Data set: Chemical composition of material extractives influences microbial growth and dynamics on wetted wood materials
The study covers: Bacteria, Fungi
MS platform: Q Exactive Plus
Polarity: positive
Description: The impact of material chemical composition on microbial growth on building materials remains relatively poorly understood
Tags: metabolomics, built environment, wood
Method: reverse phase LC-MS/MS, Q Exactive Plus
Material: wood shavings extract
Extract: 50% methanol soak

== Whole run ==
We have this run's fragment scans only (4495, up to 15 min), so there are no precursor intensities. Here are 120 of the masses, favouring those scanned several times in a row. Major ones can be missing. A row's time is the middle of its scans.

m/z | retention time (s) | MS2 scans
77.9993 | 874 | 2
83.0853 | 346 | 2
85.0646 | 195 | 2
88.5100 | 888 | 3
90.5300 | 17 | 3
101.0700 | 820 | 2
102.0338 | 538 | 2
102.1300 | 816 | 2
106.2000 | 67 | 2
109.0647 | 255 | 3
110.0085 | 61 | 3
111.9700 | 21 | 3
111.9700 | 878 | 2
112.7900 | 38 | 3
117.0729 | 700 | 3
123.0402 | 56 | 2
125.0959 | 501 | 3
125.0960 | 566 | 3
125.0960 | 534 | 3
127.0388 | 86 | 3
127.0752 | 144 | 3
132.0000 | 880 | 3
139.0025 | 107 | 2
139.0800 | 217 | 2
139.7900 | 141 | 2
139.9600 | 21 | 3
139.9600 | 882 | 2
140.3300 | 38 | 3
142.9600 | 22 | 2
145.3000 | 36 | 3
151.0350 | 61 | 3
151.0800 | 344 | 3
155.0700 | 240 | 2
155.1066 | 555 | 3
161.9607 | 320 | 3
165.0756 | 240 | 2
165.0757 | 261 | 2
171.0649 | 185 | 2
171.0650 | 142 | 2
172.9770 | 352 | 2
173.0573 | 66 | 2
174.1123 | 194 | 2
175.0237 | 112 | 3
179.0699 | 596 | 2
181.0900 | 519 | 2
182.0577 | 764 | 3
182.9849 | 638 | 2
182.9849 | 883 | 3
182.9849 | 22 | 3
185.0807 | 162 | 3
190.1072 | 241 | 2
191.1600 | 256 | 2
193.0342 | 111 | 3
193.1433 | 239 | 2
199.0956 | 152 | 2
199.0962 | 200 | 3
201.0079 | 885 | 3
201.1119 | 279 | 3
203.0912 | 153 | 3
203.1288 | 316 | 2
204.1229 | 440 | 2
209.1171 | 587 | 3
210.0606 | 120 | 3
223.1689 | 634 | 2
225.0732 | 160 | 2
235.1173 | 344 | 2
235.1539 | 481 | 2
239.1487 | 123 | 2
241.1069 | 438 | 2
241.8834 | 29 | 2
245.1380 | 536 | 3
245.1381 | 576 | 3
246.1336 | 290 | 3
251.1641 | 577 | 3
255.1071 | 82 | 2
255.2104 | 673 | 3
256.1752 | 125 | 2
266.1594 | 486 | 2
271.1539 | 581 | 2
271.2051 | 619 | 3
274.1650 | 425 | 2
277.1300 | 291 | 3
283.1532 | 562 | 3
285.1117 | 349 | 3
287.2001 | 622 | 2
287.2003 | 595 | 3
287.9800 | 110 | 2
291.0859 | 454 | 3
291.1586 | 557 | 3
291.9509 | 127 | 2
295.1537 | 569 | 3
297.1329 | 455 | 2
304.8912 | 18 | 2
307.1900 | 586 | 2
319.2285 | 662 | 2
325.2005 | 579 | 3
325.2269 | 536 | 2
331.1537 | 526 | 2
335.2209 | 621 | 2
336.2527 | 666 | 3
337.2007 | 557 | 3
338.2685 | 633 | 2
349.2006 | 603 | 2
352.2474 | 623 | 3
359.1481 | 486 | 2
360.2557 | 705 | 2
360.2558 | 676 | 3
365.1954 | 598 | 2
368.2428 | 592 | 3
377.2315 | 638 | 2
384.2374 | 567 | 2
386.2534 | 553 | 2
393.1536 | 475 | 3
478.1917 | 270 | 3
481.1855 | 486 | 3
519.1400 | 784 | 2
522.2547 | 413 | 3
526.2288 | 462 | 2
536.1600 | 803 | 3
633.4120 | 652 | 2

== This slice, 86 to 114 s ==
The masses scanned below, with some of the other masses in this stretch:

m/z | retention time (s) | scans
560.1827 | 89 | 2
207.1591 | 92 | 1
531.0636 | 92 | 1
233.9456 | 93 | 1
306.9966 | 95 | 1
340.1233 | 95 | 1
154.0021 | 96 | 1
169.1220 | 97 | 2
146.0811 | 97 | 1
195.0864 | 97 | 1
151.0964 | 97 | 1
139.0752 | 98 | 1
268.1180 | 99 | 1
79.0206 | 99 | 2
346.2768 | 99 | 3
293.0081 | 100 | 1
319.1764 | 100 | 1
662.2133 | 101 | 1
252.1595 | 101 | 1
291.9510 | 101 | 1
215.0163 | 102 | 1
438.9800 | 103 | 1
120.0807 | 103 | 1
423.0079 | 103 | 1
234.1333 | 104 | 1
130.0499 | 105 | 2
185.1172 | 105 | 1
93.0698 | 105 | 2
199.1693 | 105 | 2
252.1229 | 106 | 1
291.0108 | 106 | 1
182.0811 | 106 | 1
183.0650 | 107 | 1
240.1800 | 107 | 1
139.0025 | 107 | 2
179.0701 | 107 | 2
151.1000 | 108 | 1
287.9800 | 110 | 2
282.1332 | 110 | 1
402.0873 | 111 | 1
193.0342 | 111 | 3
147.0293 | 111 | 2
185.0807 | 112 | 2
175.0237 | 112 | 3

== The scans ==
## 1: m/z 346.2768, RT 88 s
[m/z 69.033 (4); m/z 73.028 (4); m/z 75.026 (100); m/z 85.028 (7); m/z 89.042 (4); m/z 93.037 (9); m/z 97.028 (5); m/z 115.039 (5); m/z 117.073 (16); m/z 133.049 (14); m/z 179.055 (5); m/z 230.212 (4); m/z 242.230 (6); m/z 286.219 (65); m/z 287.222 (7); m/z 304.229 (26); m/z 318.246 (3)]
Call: Mass differences fit C3H6 to 304.229. Low-mass fragments fit 133.049 C5H9O4+, 115.039 C5H7O3+, 85.028 C4H5O2+. Tentative formulas, best first: C19H40NO2S+ 0.14. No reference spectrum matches.

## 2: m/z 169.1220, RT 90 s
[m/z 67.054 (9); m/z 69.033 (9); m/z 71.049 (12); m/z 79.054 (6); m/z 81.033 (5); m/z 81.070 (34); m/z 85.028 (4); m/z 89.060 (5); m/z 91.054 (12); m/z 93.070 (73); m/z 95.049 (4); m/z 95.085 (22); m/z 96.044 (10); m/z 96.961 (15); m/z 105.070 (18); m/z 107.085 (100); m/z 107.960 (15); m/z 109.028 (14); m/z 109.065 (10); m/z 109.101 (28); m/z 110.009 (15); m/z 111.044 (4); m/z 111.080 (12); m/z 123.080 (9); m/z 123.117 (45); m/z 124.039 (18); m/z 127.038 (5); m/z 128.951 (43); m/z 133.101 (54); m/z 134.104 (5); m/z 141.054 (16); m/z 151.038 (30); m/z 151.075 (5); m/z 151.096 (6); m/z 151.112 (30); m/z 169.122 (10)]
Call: Ion C10H17O2+, likely [M+H]+ of C10H16O2; structure open. Confidence 0.94.
Assigned peaks: 67.054 C5H7+ (C5H10O2 lost) | 69.033 C4H5O+ (C6H12O lost) | 71.049 C4H7O+ (C6H10O lost) | 79.054 C6H7+ (C4H10O2 lost) | 81.033 C5H5O+ (C5H12O lost) | 81.070 C6H9+ (C4H8O2 lost) | 85.028 C4H5O2+ (C6H12 lost) | 91.054 C7H7+ | 93.070 C7H9+ (C3H8O2 lost) | 95.049 C6H7O+ (C4H10O lost) | 95.085 C7H11+ (C3H6O2 lost) | 105.070 C8H9+ | 107.085 C8H11+ (C2H6O2 lost) | 109.065 C7H9O+ (C3H8O lost) | 109.101 C8H13+ (C2H4O2 lost) | 111.080 C7H11O+ (C3H6O lost) | 123.080 C8H11O+ (C2H6O lost) | 123.117 C9H15+ (CH2O2 lost) | 133.101 C10H13+ (2 H2O lost) | 151.112 C10H15O+ (H2O lost) | 169.122 C10H17O2+ (precursor)

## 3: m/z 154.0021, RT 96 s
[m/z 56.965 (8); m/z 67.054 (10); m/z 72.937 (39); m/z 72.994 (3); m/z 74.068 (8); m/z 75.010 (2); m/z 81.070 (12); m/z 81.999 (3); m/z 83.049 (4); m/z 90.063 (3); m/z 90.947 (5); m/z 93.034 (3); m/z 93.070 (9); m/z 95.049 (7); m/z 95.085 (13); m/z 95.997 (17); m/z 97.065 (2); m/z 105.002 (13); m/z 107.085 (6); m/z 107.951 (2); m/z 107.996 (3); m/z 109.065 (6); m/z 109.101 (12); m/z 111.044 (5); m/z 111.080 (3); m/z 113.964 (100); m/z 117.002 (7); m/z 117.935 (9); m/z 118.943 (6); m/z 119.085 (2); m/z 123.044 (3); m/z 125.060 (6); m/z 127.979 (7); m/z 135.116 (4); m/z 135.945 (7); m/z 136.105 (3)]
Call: Formula: undetermined. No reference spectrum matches.

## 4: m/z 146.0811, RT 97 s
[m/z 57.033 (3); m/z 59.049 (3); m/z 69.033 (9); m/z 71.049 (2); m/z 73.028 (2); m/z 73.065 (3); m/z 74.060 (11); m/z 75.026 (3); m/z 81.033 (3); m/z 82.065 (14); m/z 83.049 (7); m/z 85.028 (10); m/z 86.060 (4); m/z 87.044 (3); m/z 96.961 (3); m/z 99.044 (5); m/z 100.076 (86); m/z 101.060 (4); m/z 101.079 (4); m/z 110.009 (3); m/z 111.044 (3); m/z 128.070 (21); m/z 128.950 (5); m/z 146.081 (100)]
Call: Ion C6H12NO3+, likely [M+H]+ of C6H11NO3; structure open. Confidence 0.93. Likely class: Carboxylic acids and derivatives.
Assigned peaks: 69.033 C4H5O+ (C2H7NO2 lost) | 74.060 C3H8NO+ (C3H4O2 lost) | 82.065 C5H8N+ (CH2O2 + H2O lost) | 83.049 C5H7O+ (CH5NO2 lost) | 85.028 C4H5O2+ (C2H7NO lost) | 86.060 C4H8NO+ (C2H4O2 lost) | 99.044 C5H7O2+ (CH5NO lost) | 100.076 C5H10NO+ (CH2O2 lost) | 101.060 C5H9O2+ (CH3NO lost) | 128.070 C6H10NO2+ (H2O lost) | 146.081 C6H12NO3+ (precursor)

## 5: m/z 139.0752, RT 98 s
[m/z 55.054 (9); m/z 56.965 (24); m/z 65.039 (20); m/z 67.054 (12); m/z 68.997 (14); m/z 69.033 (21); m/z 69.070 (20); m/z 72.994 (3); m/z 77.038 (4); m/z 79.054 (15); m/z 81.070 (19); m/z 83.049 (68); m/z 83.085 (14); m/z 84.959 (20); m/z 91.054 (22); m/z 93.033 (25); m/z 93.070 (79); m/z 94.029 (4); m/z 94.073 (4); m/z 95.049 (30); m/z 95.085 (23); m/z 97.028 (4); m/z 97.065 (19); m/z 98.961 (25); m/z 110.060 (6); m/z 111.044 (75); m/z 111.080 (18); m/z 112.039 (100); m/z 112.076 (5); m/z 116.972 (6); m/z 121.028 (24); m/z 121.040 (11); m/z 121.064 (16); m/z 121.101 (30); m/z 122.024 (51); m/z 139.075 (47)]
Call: Ion formula C8H11O2+; adduct and structure open. Confidence 1.00.
Assigned peaks: 55.054 C4H7+ (C4H4O2 lost) | 65.039 C5H5+ (C3H6O2 lost) | 67.054 C5H7+ (C3H4O2 lost) | 68.997 C3HO2+ (C5H10 lost) | 69.033 C4H5O+ (C4H6O lost) | 69.070 C5H9+ (C3H2O2 lost) | 79.054 C6H7+ (C2H4O2 lost) | 81.070 C6H9+ (C2H2O2 lost) | 83.049 C5H7O+ (C3H4O lost) | 83.085 C6H11+ (C2O2 lost) | 91.054 C7H7+ (CH4O2 lost) | 93.033 C6H5O+ (C2H6O lost) | 93.070 C7H9+ (CH2O2 lost) | 95.049 C6H7O+ (C2H4O lost) | 95.085 C7H11+ (CO2 lost) | 97.028 C5H5O2+ (C3H6 lost) | 97.065 C6H9O+ (C2H2O lost) | 111.044 C6H7O2+ (C2H4 lost) | 111.080 C7H11O+ (CO lost) | 121.064 C8H9O+ (H2O lost) | 139.075 C8H11O2+ (precursor)

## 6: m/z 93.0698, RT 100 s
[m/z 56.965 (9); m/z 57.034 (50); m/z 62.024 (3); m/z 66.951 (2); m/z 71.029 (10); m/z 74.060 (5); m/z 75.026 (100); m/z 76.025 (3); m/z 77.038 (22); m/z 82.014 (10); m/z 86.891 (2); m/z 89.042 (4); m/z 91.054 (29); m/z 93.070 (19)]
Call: Ion formula C7H9+; adduct and structure open. Some main peaks are unassigned, so the spectrum may be mixed.

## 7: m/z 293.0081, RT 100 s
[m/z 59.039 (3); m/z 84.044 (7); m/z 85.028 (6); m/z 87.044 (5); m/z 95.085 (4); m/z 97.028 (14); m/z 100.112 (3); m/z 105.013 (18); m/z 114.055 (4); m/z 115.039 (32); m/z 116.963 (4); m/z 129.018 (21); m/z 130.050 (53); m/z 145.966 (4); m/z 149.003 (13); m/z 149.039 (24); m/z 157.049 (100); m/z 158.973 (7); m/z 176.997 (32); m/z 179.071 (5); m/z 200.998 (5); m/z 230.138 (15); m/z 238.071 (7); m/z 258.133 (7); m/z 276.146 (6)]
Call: Low-mass fragments fit 157.049 C7H9O4+, 130.050 C5H8NO3+, 129.018 C5H5O4+, 115.039 C5H7O3+, 97.028 C5H5O2+, 85.028 C4H5O2+, 84.044 C4H6NO+. Tentative formulas, best first: C8H11N2O6P2+ 0.10. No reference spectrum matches.

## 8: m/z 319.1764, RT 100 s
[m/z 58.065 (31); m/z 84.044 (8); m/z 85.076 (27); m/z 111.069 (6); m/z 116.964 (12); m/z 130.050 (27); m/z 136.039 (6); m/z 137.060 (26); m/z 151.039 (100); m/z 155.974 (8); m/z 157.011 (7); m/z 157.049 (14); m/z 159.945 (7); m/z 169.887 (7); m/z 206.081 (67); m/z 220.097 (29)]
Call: Tentative formulas, best first: C16H23N4O3+ 0.58. Top candidate: [M+H]+ of C16H22N4O3. Under C16H23N4O3+: peaks explained: 220.097 C12H14NO3+, 206.081 C11H12NO3+, 151.039 C8H7O3+, 137.060 C8H9O2+, 136.039 C7H6NO2+, 130.050 C5H8NO3+, 85.076 C4H9N2+, 84.044 C4H6NO+, 58.065 C3H8N+. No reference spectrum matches.

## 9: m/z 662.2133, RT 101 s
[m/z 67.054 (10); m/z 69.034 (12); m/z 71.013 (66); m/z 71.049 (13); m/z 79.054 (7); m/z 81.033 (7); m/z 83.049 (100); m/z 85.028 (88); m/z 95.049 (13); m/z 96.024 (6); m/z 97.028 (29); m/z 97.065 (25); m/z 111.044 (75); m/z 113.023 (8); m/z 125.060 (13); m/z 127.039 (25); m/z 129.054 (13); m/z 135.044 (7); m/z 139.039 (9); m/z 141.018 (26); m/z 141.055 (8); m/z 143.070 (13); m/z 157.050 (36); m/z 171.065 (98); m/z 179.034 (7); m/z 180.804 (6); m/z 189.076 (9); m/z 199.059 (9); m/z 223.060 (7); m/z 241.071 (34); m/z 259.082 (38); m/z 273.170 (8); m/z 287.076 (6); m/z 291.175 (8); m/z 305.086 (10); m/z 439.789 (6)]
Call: Ion C24H40NO20+, likely [M+NH4]+ of C24H36O20; structure open. Confidence 0.90. Likely class: Organooxygen compounds.
Assigned peaks: 67.054 C5H7+ | 69.034 C4H5O+ | 71.013 C3H3O2+ | 71.049 C4H7O+ | 79.054 C6H7+ | 81.033 C5H5O+ | 83.049 C5H7O+ | 85.028 C4H5O2+ | 95.049 C6H7O+ | 97.028 C5H5O2+ | 97.065 C6H9O+ | 111.044 C6H7O2+ | 113.023 C5H5O3+ | 125.060 C7H9O2+ | 127.039 C6H7O3+ | 129.054 C6H9O3+ | 135.044 C8H7O2+ | 139.039 C7H7O3+ | 141.018 C6H5O4+ | 141.055 C7H9O3+ | 143.070 C7H11O3+ | 157.050 C7H9O4+ | 171.065 C8H11O4+ | 179.034 C9H7O4+ | 189.076 C8H13O5+ | 199.059 C9H11O5+ | 223.060 C11H11O5+ | 241.071 C11H13O6+ | 273.170 C14H25O5+ | 287.076 C12H15O8+ | 291.175 C21H23O+ | 305.086 C12H17O9+

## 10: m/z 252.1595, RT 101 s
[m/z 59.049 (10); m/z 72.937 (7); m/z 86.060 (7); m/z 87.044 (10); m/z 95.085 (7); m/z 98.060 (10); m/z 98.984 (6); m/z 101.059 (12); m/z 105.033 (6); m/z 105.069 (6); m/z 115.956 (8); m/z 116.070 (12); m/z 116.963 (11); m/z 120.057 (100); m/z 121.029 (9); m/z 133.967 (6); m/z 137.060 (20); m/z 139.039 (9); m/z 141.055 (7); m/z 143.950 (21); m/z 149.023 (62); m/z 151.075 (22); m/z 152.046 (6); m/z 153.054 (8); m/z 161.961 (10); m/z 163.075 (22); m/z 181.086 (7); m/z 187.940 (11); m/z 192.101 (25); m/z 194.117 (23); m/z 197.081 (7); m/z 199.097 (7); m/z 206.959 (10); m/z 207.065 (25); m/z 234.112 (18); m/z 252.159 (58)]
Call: Ion formula probably C14H22NO3+. Confidence 0.58.
Assigned peaks: 59.049 C3H7O+ (C11H15NO2 lost) | 86.060 C4H8NO+ (C10H14O2 lost) | 87.044 C4H7O2+ (C10H15NO lost) | 95.085 C7H11+ (C7H11NO3 lost) | 98.060 C5H8NO+ (C9H14O2 lost) | 101.059 C5H9O2+ (C9H13NO lost) | 105.033 C7H5O+ (C7H17NO2 lost) | 105.069 C8H9+ (C6H13NO3 lost) | 116.070 C5H10NO2+ (C9H12O lost) | 120.057 C8H8O+• | 121.029 C7H5O2+ (C7H17NO lost) | 137.060 C8H9O2+ (C6H13NO lost) | 139.039 C7H7O3+ (C7H15N lost) | 141.055 C7H9O3+ (C7H13N lost) | 151.075 C9H11O2+ (C5H11NO lost) | 153.054 C8H9O3+ (C6H13N lost) | 163.075 C10H11O2+ (C4H11NO lost) | 181.086 C10H13O3+ (C4H9N lost) | 192.101 C11H14NO2+ (C3H8O lost) | 194.117 C11H16NO2+ (C3H6O lost) | 252.159 C14H22NO3+ (precursor)

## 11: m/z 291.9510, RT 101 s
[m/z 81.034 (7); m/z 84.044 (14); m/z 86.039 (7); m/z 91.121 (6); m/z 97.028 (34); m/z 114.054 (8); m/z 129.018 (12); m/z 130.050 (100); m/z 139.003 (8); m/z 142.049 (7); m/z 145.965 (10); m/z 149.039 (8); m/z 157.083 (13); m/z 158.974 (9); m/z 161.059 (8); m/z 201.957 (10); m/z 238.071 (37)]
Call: Low-mass fragments fit 84.044 C4H6NO+, 81.034 C5H5O+. Formula: undetermined. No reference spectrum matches.

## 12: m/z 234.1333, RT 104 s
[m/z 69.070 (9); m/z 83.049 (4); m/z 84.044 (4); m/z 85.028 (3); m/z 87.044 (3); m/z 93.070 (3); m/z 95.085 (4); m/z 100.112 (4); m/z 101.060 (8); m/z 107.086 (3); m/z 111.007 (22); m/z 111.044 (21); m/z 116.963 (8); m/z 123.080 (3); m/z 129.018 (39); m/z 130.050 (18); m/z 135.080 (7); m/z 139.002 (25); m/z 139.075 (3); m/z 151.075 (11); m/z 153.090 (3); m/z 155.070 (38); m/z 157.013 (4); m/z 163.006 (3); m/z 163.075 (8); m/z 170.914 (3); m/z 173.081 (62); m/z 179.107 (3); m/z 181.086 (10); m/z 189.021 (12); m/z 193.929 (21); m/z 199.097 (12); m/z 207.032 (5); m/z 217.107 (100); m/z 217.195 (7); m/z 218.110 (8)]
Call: Tentatively Lactone G (AA-DEG), O=C1CCCCC(=O)OCCOCCO1 or a related isomer (C10H16O5, [M+NH4]+). Confidence 0.59. Likely class: Carboxylic acids and derivatives.
Possible structures for C10H16O5 [M+NH4]+ (probability): Lactone G (AA-DEG), O=C1CCCCC(=O)OCCOCCO1, p=0.43 | other, p=0.57
Assigned peaks: 69.070 C5H9+ (C5H11NO5 lost) | 83.049 C5H7O+ (C5H13NO4 lost) | 101.060 C5H9O2+ (C5H11NO3 lost) | 111.007 C5H3O3+ | 111.044 C6H7O2+ | 135.080 C9H11O+ | 151.075 C9H11O2+ | 155.070 C8H11O3+ | 163.075 C10H11O2+ | 173.081 C8H13O4+ (C2H7NO lost) | 181.086 C10H13O3+ (2 H2O + NH3 lost) | 199.097 C10H15O4+ (H2O + NH3 lost) | 217.107 C10H17O5+ (NH3 lost)

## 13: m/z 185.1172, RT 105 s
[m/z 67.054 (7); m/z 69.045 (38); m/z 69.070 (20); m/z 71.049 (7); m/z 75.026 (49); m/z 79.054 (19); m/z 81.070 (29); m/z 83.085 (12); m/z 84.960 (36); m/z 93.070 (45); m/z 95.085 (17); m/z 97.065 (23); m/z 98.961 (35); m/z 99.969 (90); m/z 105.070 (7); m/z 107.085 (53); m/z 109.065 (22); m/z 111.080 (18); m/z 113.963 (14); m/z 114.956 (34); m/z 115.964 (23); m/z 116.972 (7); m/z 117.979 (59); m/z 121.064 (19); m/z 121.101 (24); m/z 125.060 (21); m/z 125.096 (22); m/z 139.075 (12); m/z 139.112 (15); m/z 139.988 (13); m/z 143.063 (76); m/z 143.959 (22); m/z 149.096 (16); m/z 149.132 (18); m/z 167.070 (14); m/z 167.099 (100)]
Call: Mass differences fit 2 H2O to 149.096, CH2O2 to 139.112, C2H4O2 to 125.096, CH2O2 + H2O to 121.101. Low-mass fragments fit 139.112 C9H15O+, 125.096 C8H13O+, 125.060 C7H9O2+, 121.101 C9H13+, 111.080 C7H11O+, 109.065 C7H9O+, 107.085 C8H11+, 97.065 C6H9O+, 95.085 C7H11+, 93.070 C7H9+, 83.085 C6H11+, 81.070 C6H9+, 79.054 C6H7+, 71.049 C4H7O+, 69.070 C5H9+, 67.054 C5H7+. Formula: undetermined. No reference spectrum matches.

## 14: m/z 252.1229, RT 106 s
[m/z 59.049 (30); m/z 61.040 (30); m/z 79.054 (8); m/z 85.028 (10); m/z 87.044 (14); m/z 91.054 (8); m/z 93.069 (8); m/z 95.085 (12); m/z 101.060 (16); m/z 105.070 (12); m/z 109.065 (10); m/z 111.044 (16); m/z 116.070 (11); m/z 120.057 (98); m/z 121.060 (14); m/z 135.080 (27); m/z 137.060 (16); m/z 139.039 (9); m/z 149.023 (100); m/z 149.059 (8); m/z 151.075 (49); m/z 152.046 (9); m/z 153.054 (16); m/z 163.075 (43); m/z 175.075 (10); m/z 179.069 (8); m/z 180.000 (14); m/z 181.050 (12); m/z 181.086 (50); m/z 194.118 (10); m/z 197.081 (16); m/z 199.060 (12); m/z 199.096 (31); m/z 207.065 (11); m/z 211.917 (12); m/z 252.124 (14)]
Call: Ion formula probably C13H18NO4+. Confidence 0.84.
Assigned peaks: 59.049 C3H7O+ (C10H11NO3 lost) | 79.054 C6H7+ (C7H11NO4 lost) | 85.028 C4H5O2+ (C9H13NO2 lost) | 87.044 C4H7O2+ (C9H11NO2 lost) | 91.054 C7H7+ (C6H11NO4 lost) | 93.069 C7H9+ (C6H9NO4 lost) | 95.085 C7H11+ (C6H7NO4 lost) | 101.060 C5H9O2+ (C8H9NO2 lost) | 105.070 C8H9+ (C5H9NO4 lost) | 109.065 C7H9O+ (C6H9NO3 lost) | 111.044 C6H7O2+ (C7H11NO2 lost) | 116.070 C5H10NO2+ (C8H8O2 lost) | 120.057 C8H8O+• | 135.080 C9H11O+ (C4H7NO3 lost) | 137.060 C8H9O2+ (C5H9NO2 lost) | 139.039 C7H7O3+ (C6H11NO lost) | 149.023 C8H5O3+ (C5H13NO lost) | 149.059 C9H9O2+ (C4H9NO2 lost) | 151.075 C9H11O2+ (C4H7NO2 lost) | 153.054 C8H9O3+ (C5H9NO lost) | 163.075 C10H11O2+ (C3H7NO2 lost) | 175.075 C11H11O2+ (C2H7NO2 lost) | 179.069 C10H11O3+ (C3H7NO lost) | 181.050 C9H9O4+ (C4H9N lost) | 181.086 C10H13O3+ (C3H5NO lost) | 197.081 C10H13O4+ (C3H5N lost) | 199.096 C10H15O4+ (C3H3N lost) | 207.065 C11H11O4+ (C2H7N lost) | 252.124 C13H18NO4+ (precursor)

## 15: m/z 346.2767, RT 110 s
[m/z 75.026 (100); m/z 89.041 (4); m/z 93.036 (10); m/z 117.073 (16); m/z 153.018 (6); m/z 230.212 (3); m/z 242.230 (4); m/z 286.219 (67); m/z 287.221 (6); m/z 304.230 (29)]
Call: Mass differences fit C3H6 to 304.230. Tentative formulas, best first: C19H40NO2S+ 0.26. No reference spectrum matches.

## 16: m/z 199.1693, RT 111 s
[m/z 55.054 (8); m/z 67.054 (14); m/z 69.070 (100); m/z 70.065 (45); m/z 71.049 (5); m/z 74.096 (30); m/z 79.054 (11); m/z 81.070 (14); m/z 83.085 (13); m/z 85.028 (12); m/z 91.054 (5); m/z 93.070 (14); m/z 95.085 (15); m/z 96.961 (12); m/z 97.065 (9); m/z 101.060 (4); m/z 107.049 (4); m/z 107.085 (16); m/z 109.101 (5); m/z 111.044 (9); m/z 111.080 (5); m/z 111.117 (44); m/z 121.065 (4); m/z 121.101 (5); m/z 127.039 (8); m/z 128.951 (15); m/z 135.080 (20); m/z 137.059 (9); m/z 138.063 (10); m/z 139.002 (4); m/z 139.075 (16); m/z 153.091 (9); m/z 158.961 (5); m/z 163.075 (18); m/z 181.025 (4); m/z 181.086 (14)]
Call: Low-mass fragments fit 111.117 C8H15+, 111.080 C7H11O+, 97.065 C6H9O+, 95.085 C7H11+, 85.028 C4H5O2+, 83.085 C6H11+, 81.070 C6H9+, 71.049 C4H7O+, 69.070 C5H9+, 67.054 C5H7+, 55.054 C4H7+. Formula: undetermined. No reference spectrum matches.

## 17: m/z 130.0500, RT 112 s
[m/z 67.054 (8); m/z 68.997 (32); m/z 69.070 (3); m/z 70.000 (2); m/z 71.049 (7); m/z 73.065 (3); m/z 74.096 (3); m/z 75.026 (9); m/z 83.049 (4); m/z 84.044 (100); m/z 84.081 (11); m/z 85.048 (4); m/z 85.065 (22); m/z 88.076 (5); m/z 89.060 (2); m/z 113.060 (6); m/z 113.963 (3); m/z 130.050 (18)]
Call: Ion C5H8NO3+, likely [M+H]+ of C5H7NO3; structure open. Confidence 0.77.
Possible structures (probability): Pyroglutamic acid, O=C1CCC(C(=O)O)N1 as [M+H]+, p=0.28 | glutamic acid, NC(CCC(=O)O)C(=O)O as [M+H-H2O]+, p=0.14 | 4-hydroxy-2,3-dihydro-1H-pyrrole-2-carboxylic acid, O=C(O)C1CC(O)=CN1 as [M+H]+, p=0.07 | 3,4-dihydro-2H-1,4-oxazine-3-carboxylic acid, O=C(O)C1COC=CN1 as [M+H]+, p=0.05 | other, p=0.46
Assigned peaks: 68.997 C3HO2+ (C2H7NO lost) | 71.049 C4H7O+ (CHNO2 lost) | 84.044 C4H6NO+ (CH2O2 lost) | 130.050 C5H8NO3+ (precursor)

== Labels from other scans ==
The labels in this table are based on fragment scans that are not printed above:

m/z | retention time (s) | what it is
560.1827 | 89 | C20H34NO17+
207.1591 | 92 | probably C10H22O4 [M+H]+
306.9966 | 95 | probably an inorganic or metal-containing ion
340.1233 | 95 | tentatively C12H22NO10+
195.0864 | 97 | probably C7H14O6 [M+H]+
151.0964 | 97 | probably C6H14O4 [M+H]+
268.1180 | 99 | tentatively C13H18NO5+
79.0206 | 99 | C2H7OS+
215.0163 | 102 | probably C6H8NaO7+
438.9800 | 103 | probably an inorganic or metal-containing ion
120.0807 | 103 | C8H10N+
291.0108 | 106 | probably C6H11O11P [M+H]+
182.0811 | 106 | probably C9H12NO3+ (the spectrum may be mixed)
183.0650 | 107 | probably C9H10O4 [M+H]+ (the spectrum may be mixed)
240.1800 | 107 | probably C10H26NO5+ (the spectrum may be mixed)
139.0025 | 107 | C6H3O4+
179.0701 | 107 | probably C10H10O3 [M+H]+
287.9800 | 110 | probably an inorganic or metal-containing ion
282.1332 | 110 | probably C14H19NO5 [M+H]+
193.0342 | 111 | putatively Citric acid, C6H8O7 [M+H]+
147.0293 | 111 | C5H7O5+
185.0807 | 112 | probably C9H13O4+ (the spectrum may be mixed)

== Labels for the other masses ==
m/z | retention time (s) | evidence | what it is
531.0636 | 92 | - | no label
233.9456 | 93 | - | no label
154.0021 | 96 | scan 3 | no label
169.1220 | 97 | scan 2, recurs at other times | probably C10H16O2 [M+H]+ (perhaps background, or a peak's tail)
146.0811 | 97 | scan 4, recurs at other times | probably C6H11NO3 [M+H]+ (perhaps background, or a peak's tail)
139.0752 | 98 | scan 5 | C8H11O2+
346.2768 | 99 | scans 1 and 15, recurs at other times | no label (perhaps background, or a peak's tail)
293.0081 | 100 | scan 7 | no label
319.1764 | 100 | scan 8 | no label
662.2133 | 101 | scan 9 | probably C24H36O20 [M+NH4]+
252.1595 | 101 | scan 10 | tentatively C14H22NO3+
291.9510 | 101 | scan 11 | no label
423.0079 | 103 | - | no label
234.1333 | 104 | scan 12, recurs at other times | tentatively Lactone G (AA-DEG) or an isomer, C10H16O5 [M+NH4]+, usually a lab contaminant (perhaps background, or a peak's tail)
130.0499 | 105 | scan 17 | probably C5H7NO3 [M+H]+
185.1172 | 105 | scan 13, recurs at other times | no label (perhaps background, or a peak's tail)
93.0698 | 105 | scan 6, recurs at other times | probably C7H9+ (the spectrum may be mixed) (perhaps background, or a peak's tail)
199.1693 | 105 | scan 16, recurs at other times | no label (perhaps background, or a peak's tail)
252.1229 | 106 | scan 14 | tentatively C13H18NO4+
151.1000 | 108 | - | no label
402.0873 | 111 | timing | probably [2M+NH4]+ of the molecule that gives 193.0342 (putatively Citric acid)
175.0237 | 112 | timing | probably [M+H-H2O]+ of the molecule that gives 193.0342 (putatively Citric acid)

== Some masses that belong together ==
- At 111 s, 3 masses probably come from one molecule, putatively Citric acid (C6H8O7): 193.0342 [M+H]+, 175.0237 [M+H-H2O]+ and 402.0873 [2M+NH4]+.